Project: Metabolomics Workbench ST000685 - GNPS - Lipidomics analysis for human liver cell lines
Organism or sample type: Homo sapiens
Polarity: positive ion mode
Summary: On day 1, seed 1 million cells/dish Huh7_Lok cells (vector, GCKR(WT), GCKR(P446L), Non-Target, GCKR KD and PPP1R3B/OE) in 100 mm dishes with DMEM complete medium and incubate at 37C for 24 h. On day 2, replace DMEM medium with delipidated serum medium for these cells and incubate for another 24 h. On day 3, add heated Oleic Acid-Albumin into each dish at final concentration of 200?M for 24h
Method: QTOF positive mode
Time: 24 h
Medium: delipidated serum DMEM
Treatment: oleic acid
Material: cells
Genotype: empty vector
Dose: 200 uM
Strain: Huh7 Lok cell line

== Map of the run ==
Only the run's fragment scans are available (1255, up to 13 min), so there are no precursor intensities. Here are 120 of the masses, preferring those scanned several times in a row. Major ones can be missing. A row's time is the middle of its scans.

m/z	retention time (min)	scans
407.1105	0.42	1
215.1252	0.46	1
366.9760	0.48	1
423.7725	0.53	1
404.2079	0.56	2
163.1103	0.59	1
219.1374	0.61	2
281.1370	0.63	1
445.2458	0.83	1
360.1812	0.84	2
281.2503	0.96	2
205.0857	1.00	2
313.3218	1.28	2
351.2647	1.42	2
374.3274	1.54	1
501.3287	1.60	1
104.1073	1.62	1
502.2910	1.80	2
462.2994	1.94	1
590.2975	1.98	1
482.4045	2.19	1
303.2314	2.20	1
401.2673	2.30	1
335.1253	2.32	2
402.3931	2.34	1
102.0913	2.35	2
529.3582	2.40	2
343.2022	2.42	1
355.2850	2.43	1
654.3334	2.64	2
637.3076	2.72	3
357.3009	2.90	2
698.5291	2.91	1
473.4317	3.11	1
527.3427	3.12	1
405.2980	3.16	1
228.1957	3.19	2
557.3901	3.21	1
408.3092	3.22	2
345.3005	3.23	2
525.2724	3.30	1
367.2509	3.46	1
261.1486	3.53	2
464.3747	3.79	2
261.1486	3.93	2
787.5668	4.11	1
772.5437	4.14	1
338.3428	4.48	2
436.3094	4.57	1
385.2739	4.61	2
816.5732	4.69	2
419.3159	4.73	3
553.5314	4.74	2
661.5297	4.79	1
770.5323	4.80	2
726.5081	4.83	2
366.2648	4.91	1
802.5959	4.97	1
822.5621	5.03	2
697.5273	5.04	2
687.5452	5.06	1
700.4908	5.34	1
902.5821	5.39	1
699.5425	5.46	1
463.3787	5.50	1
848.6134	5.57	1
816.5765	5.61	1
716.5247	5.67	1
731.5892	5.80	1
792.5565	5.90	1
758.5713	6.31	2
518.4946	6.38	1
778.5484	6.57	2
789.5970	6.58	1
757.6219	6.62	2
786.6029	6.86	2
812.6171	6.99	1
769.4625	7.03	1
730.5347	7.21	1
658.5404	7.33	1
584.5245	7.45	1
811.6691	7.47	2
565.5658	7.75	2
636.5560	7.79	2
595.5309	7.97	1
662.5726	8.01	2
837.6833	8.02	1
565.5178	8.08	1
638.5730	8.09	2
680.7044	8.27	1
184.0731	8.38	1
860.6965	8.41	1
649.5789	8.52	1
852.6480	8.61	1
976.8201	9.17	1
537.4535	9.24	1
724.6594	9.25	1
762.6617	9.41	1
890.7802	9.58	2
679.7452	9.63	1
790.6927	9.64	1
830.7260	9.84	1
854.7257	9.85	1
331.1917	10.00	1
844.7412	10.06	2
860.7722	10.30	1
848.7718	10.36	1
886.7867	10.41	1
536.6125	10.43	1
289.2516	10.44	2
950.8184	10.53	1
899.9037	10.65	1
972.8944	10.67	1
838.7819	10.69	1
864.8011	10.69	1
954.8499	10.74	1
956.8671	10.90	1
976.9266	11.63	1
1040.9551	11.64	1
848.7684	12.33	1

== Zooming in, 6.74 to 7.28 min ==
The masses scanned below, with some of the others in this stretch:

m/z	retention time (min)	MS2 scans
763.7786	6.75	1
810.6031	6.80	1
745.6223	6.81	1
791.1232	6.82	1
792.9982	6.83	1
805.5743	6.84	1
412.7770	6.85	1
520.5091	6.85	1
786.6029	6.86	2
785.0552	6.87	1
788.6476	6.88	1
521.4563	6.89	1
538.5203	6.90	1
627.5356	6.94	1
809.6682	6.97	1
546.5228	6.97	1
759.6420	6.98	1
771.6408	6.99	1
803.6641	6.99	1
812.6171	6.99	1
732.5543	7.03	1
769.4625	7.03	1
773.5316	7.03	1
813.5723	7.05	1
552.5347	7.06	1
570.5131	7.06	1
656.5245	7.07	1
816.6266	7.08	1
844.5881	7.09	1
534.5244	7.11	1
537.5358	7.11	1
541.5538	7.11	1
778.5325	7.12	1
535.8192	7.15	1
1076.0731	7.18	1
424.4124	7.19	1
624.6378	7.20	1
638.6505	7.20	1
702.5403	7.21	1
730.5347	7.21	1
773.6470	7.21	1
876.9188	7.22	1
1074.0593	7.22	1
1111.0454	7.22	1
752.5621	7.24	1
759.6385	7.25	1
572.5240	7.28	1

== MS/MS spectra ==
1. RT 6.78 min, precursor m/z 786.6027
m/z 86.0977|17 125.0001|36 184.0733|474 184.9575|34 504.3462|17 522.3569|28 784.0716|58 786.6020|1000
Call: PC 36:2, C44H84NO8P, [M+H]+; phosphatidylcholine by its class-specific fragments.
Assigned peaks:
  125.0001 C2H6O4P+
  184.0733 C5H15NO4P+
  522.3569 C26H53NO7P+
  786.6020 C44H85NO8P+ (precursor)

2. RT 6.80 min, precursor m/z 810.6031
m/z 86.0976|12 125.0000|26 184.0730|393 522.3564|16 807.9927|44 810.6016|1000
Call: Level 3: PC 38:4 | C46H84NO8P | [M+H]+.
Assigned peaks:
  125.0000 C2H6O4P+
  184.0730 C5H15NO4P+
  810.6016 C46H85NO8P+ (precursor)

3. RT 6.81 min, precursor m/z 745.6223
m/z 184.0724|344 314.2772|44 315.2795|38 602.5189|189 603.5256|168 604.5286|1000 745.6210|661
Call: C42H86N2O6P+; most likely C42H85N2O6P as [M+H]+. No structure assigned. Estimated probability 0.94. Class: Sphingolipids.
Assigned peaks:
  184.0724 C5H15NO4P+
  745.6210 C42H86N2O6P+ (precursor)

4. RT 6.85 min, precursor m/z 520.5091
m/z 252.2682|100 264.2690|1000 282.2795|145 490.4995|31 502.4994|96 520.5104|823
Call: Composition C34H66NO2+; not identified further. Estimated probability 1.00. Class: Sphingolipids.
Assigned peaks:
  252.2682 C17H34N+
  264.2690 C18H34N+
  282.2795 C18H36NO+
  502.4994 C34H64NO+ (loss of H2O)
  520.5104 C34H66NO2+ (precursor)

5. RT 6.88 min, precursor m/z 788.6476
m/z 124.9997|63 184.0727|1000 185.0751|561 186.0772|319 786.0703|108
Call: Probably PC O-37:1, C45H90NO7P, as [M+H]+. This scan alone may not settle the call. Estimated probability 0.81.
Assigned peaks:
  124.9997 C2H6O4P+
  184.0727 C5H15NO4P+

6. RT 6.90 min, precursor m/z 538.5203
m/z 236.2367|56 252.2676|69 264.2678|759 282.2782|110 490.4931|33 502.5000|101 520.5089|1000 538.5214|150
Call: Fragments are those of a ceramide. Mass fits Cer 18:1;O2/16:0, C34H67NO3, as [M+H]+. Double-bond positions are not determined.
Assigned peaks:
  236.2367 C16H30N+
  252.2676 C17H34N+
  264.2678 C18H34N+
  282.2782 C18H36NO+
  502.5000 C34H64NO+ (loss of 2 H2O)
  520.5089 C34H66NO2+ (loss of H2O)
  538.5214 C34H68NO3+ (precursor)

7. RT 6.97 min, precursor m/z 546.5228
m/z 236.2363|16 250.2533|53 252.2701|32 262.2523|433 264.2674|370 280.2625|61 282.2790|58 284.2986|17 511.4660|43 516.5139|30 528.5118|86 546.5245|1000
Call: Fragments are those of a ceramide. Mass fits Cer 36:2;O2, C36H69NO3, as [M+H-H2O]+.
Assigned peaks:
  250.2533 C17H32N+
  262.2523 C18H32N+
  264.2674 C18H34N+
  280.2625 C18H34NO+
  282.2790 C18H36NO+
  516.5139 C35H66NO+ (loss of CH2O)
  528.5118 C36H66NO+ (loss of H2O)
  546.5245 C36H68NO2+ (precursor)

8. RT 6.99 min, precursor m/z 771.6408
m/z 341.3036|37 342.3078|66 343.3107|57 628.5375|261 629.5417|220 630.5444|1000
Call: Tentatively the lipid SM 39:2;O2 (C44H87N2O6P, [M+H]+). Estimated probability 0.65.

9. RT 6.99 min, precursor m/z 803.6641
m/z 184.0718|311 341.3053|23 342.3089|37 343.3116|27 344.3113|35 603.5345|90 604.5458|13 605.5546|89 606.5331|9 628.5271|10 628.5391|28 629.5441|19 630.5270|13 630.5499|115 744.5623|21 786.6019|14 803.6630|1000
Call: C45H92N2O7P+; most likely C45H88NO7P as [M+NH4]+. No structure assigned. Estimated probability 0.73.
Assigned peaks:
  184.0718 C5H15NO4P+
  605.5546 C42H71NO+•
  628.5391 C37H75NO4P+
  803.6630 C45H92N2O7P+ (precursor)

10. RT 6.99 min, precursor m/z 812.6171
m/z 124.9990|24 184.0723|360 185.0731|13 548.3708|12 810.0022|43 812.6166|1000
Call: Fragments are those of a phosphatidylcholine. Mass fits PC 38:3, C46H86NO8P, as [M+H]+.
Assigned peaks:
  124.9990 C2H6O4P+
  184.0723 C5H15NO4P+
  812.6166 C46H87NO8P+ (precursor)

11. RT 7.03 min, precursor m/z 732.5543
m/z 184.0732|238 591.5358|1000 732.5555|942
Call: Composition C40H79NO8P+; not identified further. Estimated probability 0.99. Class: Glycerophospholipids.
Assigned peaks:
  184.0732 C5H15NO4P+
  591.5358 C38H71O4+
  732.5555 C40H79NO8P+ (precursor)

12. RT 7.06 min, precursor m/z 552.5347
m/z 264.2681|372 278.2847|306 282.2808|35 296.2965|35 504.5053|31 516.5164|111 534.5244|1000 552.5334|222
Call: Level 3: Cer 35:1;O2 | C35H69NO3 | [M+H]+. Sum composition; the individual chains are not resolved.
Assigned peaks:
  264.2681 C18H34N+
  278.2847 C19H36N+
  516.5164 C35H66NO+ (loss of 2 H2O)
  534.5244 C35H68NO2+ (loss of H2O)
  552.5334 C35H70NO3+ (precursor)

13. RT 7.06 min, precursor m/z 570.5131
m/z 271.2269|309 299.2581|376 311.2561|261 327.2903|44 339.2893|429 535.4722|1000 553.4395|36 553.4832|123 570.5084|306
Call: Fragments are those of a diacylglycerol. Mass fits DG 31:1, C34H64O5, as [M+NH4]+.
Assigned peaks:
  271.2269 C16H31O3+
  299.2581 C18H35O3+
  311.2561 C19H35O3+
  327.2903 C20H39O3+
  339.2893 C21H39O3+
  535.4722 C34H63O4+ (loss of H2O + NH3)
  553.4832 C34H65O5+ (loss of NH3)
  570.5084 C34H68NO5+ (precursor)

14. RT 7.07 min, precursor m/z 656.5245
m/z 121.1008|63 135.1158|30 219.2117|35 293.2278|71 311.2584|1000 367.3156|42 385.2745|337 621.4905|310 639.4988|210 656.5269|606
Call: Lipid: DG 16:1_22:6 (C41H66O5, [M+NH4]+).
Assigned peaks:
  121.1008 C9H13+
  293.2278 C22H29+
  311.2584 C19H35O3+
  385.2745 C25H37O3+
  621.4905 C41H65O4+ (loss of H2O + NH3)
  639.4988 C41H67O5+ (loss of NH3)
  656.5269 C41H70NO5+ (precursor)

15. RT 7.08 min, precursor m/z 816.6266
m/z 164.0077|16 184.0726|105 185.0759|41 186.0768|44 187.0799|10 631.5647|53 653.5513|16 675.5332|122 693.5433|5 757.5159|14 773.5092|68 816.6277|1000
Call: Composition C47H88NNaO6P+; not identified further. Another ion of the same compound would help confirm this. Estimated probability 0.91.
Assigned peaks:
  164.0077 C2H8NNaO4P+
  816.6277 C47H88NNaO6P+ (precursor)

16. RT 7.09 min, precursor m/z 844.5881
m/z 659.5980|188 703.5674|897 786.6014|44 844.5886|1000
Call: Fragments are those of a phosphatidylethanolamine. Mass fits PE 44:8, C49H82NO8P, as [M+H]+.
Assigned peaks:
  659.5980 C43H79O4+
  703.5674 C47H75O4+
  844.5886 C49H83NO8P+ (precursor)

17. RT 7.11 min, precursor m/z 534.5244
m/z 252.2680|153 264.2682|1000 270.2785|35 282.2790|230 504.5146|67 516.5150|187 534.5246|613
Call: Appears at about the same time as scan 12, and the two masses fit one molecule, C35H69NO3, as [M+H]+ there and [M+H-H2O]+ here. So this ion is probably C35H68NO2+.
Assigned peaks:
  252.2680 C17H34N+
  264.2682 C18H34N+
  282.2790 C18H36NO+
  504.5146 C34H66NO+ (loss of CH2O)
  516.5150 C35H66NO+ (loss of H2O)
  534.5246 C35H68NO2+ (precursor)

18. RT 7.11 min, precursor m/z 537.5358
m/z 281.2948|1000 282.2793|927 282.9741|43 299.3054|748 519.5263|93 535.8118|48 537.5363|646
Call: C34H69N2O2+; most likely C34H68N2O2 as [M+H]+. No structure assigned. Estimated probability 0.97. Class: Fatty Acyls.
Structure candidates for C34H68N2O2 [M+H]+, most likely first:
  N-[2-(hexadecanoylamino)ethyl]hexadecanamide, CCCCCCCCCCCCCCCC(=O)NCCNC(=O)CCCCCCCCCCCCCCC 0.61
  2-hexyl-N-[2-(2-hexyldecanoylamino)ethyl]decanamide, CCCCCCCCC(CCCCCC)C(=O)NCCNC(=O)C(CCCCCC)CCCCCCCC 0.04
  something else 0.35
Assigned peaks:
  281.2948 C18H37N2+
  282.2793 C18H36NO+
  299.3054 C18H39N2O+
  519.5263 C34H67N2O+ (loss of H2O)
  537.5363 C34H69N2O2+ (precursor)

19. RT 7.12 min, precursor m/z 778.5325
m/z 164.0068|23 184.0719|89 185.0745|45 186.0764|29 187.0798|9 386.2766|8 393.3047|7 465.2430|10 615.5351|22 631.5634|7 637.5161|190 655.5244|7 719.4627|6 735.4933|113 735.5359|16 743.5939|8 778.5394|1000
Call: Composition C42H78NNaO8P+; not identified further. Estimated probability 0.94. Class: Glycerophospholipids.
Assigned peaks:
  164.0068 C2H8NNaO4P+
  386.2766 C19H42NNaO3P+
  735.4933 C40H73NaO8P+ (loss of C2H5N)
  778.5394 C42H78NNaO8P+ (precursor)

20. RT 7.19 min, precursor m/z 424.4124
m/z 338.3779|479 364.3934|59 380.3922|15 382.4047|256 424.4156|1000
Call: Composition C27H54NO2+; not identified further. Estimated probability 0.98.
Assigned peaks:
  338.3779 C23H48N+ (loss of C4H6O2)
  364.3934 C25H50N+ (loss of C2H4O2)
  382.4047 C25H52NO+ (loss of C2H2O)
  424.4156 C27H54NO2+ (precursor)

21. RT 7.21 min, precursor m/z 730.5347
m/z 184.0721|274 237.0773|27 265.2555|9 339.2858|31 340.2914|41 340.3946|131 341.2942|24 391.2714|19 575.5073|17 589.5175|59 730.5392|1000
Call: Ion formula probably C40H77NO8P+. Estimated probability 0.59.
Assigned peaks:
  184.0721 C5H15NO4P+
  340.3946 C23H50N+
  589.5175 C38H69O4+
  730.5392 C40H77NO8P+ (precursor)

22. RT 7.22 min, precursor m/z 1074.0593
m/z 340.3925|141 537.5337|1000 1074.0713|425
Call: Composition C68H137N4O4+; not identified further. Another ion of the same compound would help confirm this.

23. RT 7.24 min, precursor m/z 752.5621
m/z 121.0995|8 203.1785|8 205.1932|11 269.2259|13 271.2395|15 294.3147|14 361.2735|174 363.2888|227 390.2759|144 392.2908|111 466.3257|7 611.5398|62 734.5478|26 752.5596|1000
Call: C43H79NO7P+; most likely C43H78NO7P as [M+H]+. No structure assigned. Estimated probability 0.96. Class: Glycerophospholipids.
Assigned peaks:
  269.2259 C20H29+
  294.3147 C20H40N+
  361.2735 C23H37O3+
  363.2888 C23H39O3+
  392.2908 C20H43NO4P+
  611.5398 C41H71O3+
  734.5478 C43H77NO6P+ (loss of H2O)
  752.5596 C43H79NO7P+ (precursor)

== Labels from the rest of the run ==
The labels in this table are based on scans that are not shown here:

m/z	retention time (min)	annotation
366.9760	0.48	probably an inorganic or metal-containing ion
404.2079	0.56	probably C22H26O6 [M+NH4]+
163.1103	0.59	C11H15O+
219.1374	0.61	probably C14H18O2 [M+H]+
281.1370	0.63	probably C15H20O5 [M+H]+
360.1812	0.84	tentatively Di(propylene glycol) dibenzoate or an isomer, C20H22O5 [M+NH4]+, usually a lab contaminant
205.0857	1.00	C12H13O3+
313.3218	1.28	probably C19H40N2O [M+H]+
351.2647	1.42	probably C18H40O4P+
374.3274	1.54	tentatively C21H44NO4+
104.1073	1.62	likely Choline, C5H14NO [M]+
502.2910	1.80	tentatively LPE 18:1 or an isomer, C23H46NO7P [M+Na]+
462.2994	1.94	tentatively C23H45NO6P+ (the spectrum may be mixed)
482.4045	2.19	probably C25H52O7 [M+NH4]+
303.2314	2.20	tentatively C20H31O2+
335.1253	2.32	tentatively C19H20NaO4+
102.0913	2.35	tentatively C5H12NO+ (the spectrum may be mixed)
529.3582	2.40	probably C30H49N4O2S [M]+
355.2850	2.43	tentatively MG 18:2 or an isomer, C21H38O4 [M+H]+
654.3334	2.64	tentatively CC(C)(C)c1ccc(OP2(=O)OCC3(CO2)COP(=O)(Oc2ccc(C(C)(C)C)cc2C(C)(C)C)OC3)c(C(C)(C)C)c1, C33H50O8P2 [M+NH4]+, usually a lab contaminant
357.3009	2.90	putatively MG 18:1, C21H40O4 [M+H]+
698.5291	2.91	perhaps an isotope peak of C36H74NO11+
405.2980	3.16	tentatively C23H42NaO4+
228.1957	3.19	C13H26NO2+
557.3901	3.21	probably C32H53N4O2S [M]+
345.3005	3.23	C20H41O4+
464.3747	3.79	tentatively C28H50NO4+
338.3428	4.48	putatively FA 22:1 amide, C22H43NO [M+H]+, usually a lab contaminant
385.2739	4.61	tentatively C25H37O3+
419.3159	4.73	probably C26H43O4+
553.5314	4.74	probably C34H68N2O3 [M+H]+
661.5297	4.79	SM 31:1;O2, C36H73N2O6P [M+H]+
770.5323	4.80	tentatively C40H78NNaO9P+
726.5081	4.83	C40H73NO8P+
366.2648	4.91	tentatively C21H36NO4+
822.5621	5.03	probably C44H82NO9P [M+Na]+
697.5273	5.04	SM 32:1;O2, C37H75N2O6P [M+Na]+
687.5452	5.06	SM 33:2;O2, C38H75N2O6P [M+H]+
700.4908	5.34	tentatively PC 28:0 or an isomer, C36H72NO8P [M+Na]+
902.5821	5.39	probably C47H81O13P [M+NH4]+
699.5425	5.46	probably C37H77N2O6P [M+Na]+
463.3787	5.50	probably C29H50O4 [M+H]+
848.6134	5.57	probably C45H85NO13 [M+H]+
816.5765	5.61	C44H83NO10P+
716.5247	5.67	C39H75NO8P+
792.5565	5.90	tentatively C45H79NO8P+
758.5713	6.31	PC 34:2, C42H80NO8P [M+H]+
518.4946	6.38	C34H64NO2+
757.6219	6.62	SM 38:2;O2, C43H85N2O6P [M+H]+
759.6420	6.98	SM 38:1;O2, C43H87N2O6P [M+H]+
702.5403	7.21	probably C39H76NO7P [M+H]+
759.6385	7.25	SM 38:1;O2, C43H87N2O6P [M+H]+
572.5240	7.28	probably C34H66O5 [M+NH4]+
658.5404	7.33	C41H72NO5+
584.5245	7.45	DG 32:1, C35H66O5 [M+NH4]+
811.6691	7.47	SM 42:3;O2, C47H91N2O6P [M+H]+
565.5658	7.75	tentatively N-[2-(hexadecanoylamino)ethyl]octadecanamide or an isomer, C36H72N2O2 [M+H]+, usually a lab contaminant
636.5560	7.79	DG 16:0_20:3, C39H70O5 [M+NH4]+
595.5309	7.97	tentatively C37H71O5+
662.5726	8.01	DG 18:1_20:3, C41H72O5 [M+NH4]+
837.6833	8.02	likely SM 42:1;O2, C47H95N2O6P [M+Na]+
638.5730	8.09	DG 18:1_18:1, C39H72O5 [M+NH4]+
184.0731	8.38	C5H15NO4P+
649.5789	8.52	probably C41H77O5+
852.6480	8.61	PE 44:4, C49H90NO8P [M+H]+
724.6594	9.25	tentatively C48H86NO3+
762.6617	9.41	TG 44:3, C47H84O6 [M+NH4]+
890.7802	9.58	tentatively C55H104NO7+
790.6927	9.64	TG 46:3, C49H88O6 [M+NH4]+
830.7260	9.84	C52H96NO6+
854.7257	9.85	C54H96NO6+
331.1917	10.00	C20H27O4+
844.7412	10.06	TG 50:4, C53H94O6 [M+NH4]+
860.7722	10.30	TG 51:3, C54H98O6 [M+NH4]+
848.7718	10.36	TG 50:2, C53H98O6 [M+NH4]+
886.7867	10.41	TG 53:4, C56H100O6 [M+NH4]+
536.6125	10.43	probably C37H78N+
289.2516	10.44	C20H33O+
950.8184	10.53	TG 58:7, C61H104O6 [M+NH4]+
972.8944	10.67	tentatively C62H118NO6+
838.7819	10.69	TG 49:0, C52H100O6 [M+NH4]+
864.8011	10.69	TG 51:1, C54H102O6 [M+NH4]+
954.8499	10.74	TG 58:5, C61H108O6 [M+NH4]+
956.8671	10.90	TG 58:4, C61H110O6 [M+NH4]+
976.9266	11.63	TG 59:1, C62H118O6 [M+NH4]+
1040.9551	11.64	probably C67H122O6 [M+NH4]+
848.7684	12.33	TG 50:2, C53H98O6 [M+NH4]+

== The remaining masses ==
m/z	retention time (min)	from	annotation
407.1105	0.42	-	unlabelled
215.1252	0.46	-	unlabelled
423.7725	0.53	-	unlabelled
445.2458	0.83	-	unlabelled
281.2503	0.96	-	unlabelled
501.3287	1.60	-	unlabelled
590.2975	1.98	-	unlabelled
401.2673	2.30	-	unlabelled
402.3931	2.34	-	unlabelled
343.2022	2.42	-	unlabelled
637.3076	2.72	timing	probably [M+H]+ of the molecule that gives 654.3334 (C33H50O8P2), usually a lab contaminant
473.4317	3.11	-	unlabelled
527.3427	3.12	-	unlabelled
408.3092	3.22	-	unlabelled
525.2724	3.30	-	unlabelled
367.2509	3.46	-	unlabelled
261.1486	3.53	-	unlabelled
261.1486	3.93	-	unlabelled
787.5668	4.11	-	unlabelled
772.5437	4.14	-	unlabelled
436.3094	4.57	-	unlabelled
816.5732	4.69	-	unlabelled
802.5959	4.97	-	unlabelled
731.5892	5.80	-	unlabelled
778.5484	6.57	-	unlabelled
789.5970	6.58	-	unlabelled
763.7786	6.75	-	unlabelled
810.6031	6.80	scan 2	PC 38:4, C46H84NO8P [M+H]+
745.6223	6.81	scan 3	probably C42H85N2O6P [M+H]+
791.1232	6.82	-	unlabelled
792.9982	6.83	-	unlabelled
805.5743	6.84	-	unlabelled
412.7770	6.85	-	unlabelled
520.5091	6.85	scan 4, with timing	probably [M+H-H2O]+ of the molecule that gives 538.5203 (Cer 18:1;O2/16:0)
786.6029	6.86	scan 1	PC 36:2, C44H84NO8P [M+H]+
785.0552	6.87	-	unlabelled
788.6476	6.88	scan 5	likely PC O-37:1, C45H90NO7P [M+H]+
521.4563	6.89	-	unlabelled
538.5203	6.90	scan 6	Cer 18:1;O2/16:0, C34H67NO3 [M+H]+
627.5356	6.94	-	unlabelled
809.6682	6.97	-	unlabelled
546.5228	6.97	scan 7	Cer 36:2;O2, C36H69NO3 [M+H-H2O]+
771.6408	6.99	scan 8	tentatively SM 39:2;O2, C44H87N2O6P [M+H]+
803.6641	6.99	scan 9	probably C45H88NO7P [M+NH4]+
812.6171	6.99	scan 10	PC 38:3, C46H86NO8P [M+H]+
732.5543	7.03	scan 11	C40H79NO8P+
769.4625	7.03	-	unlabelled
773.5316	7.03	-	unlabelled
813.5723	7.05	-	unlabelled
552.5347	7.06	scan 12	Cer 35:1;O2, C35H69NO3 [M+H]+
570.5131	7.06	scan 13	DG 31:1, C34H64O5 [M+NH4]+
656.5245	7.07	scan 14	DG 16:1_22:6, C41H66O5 [M+NH4]+
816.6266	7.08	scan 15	probably C47H88NNaO6P+
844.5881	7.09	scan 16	PE 44:8, C49H82NO8P [M+H]+
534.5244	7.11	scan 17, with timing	probably [M+H-H2O]+ of the molecule that gives 552.5347 (Cer 35:1;O2)
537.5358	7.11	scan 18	probably C34H68N2O2 [M+H]+
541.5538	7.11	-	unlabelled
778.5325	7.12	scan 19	C42H78NNaO8P+
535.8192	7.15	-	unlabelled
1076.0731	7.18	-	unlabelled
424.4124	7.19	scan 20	C27H54NO2+
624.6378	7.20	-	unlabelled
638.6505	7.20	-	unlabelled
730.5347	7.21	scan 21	tentatively C40H77NO8P+
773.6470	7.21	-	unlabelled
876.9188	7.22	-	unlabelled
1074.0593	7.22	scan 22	probably C68H137N4O4+
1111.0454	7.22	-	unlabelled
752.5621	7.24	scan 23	probably C43H78NO7P [M+H]+
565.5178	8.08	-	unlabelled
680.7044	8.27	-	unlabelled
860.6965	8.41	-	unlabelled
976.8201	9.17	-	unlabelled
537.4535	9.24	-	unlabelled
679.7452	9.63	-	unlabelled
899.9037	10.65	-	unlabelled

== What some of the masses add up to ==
- At 2.64 min, 2 masses probably come from one molecule, tentatively CC(C)(C)c1ccc(OP2(=O)OCC3(CO2)COP(=O)(Oc2ccc(C(C)(C)C)cc2C(C)(C)C)OC3)c(C(C)(C)C)c1 (C33H50O8P2), usually a lab contaminant: 654.3334 [M+NH4]+ and 637.3076 [M+H]+.
- At 6.90 min, 2 masses probably come from one molecule, Cer 18:1;O2/16:0 (C34H67NO3): 538.5203 [M+H]+ and 520.5091 [M+H-H2O]+.
- At 7.06 min, 2 masses probably come from one molecule, Cer 35:1;O2 (C35H69NO3): 552.5347 [M+H]+ and 534.5244 [M+H-H2O]+.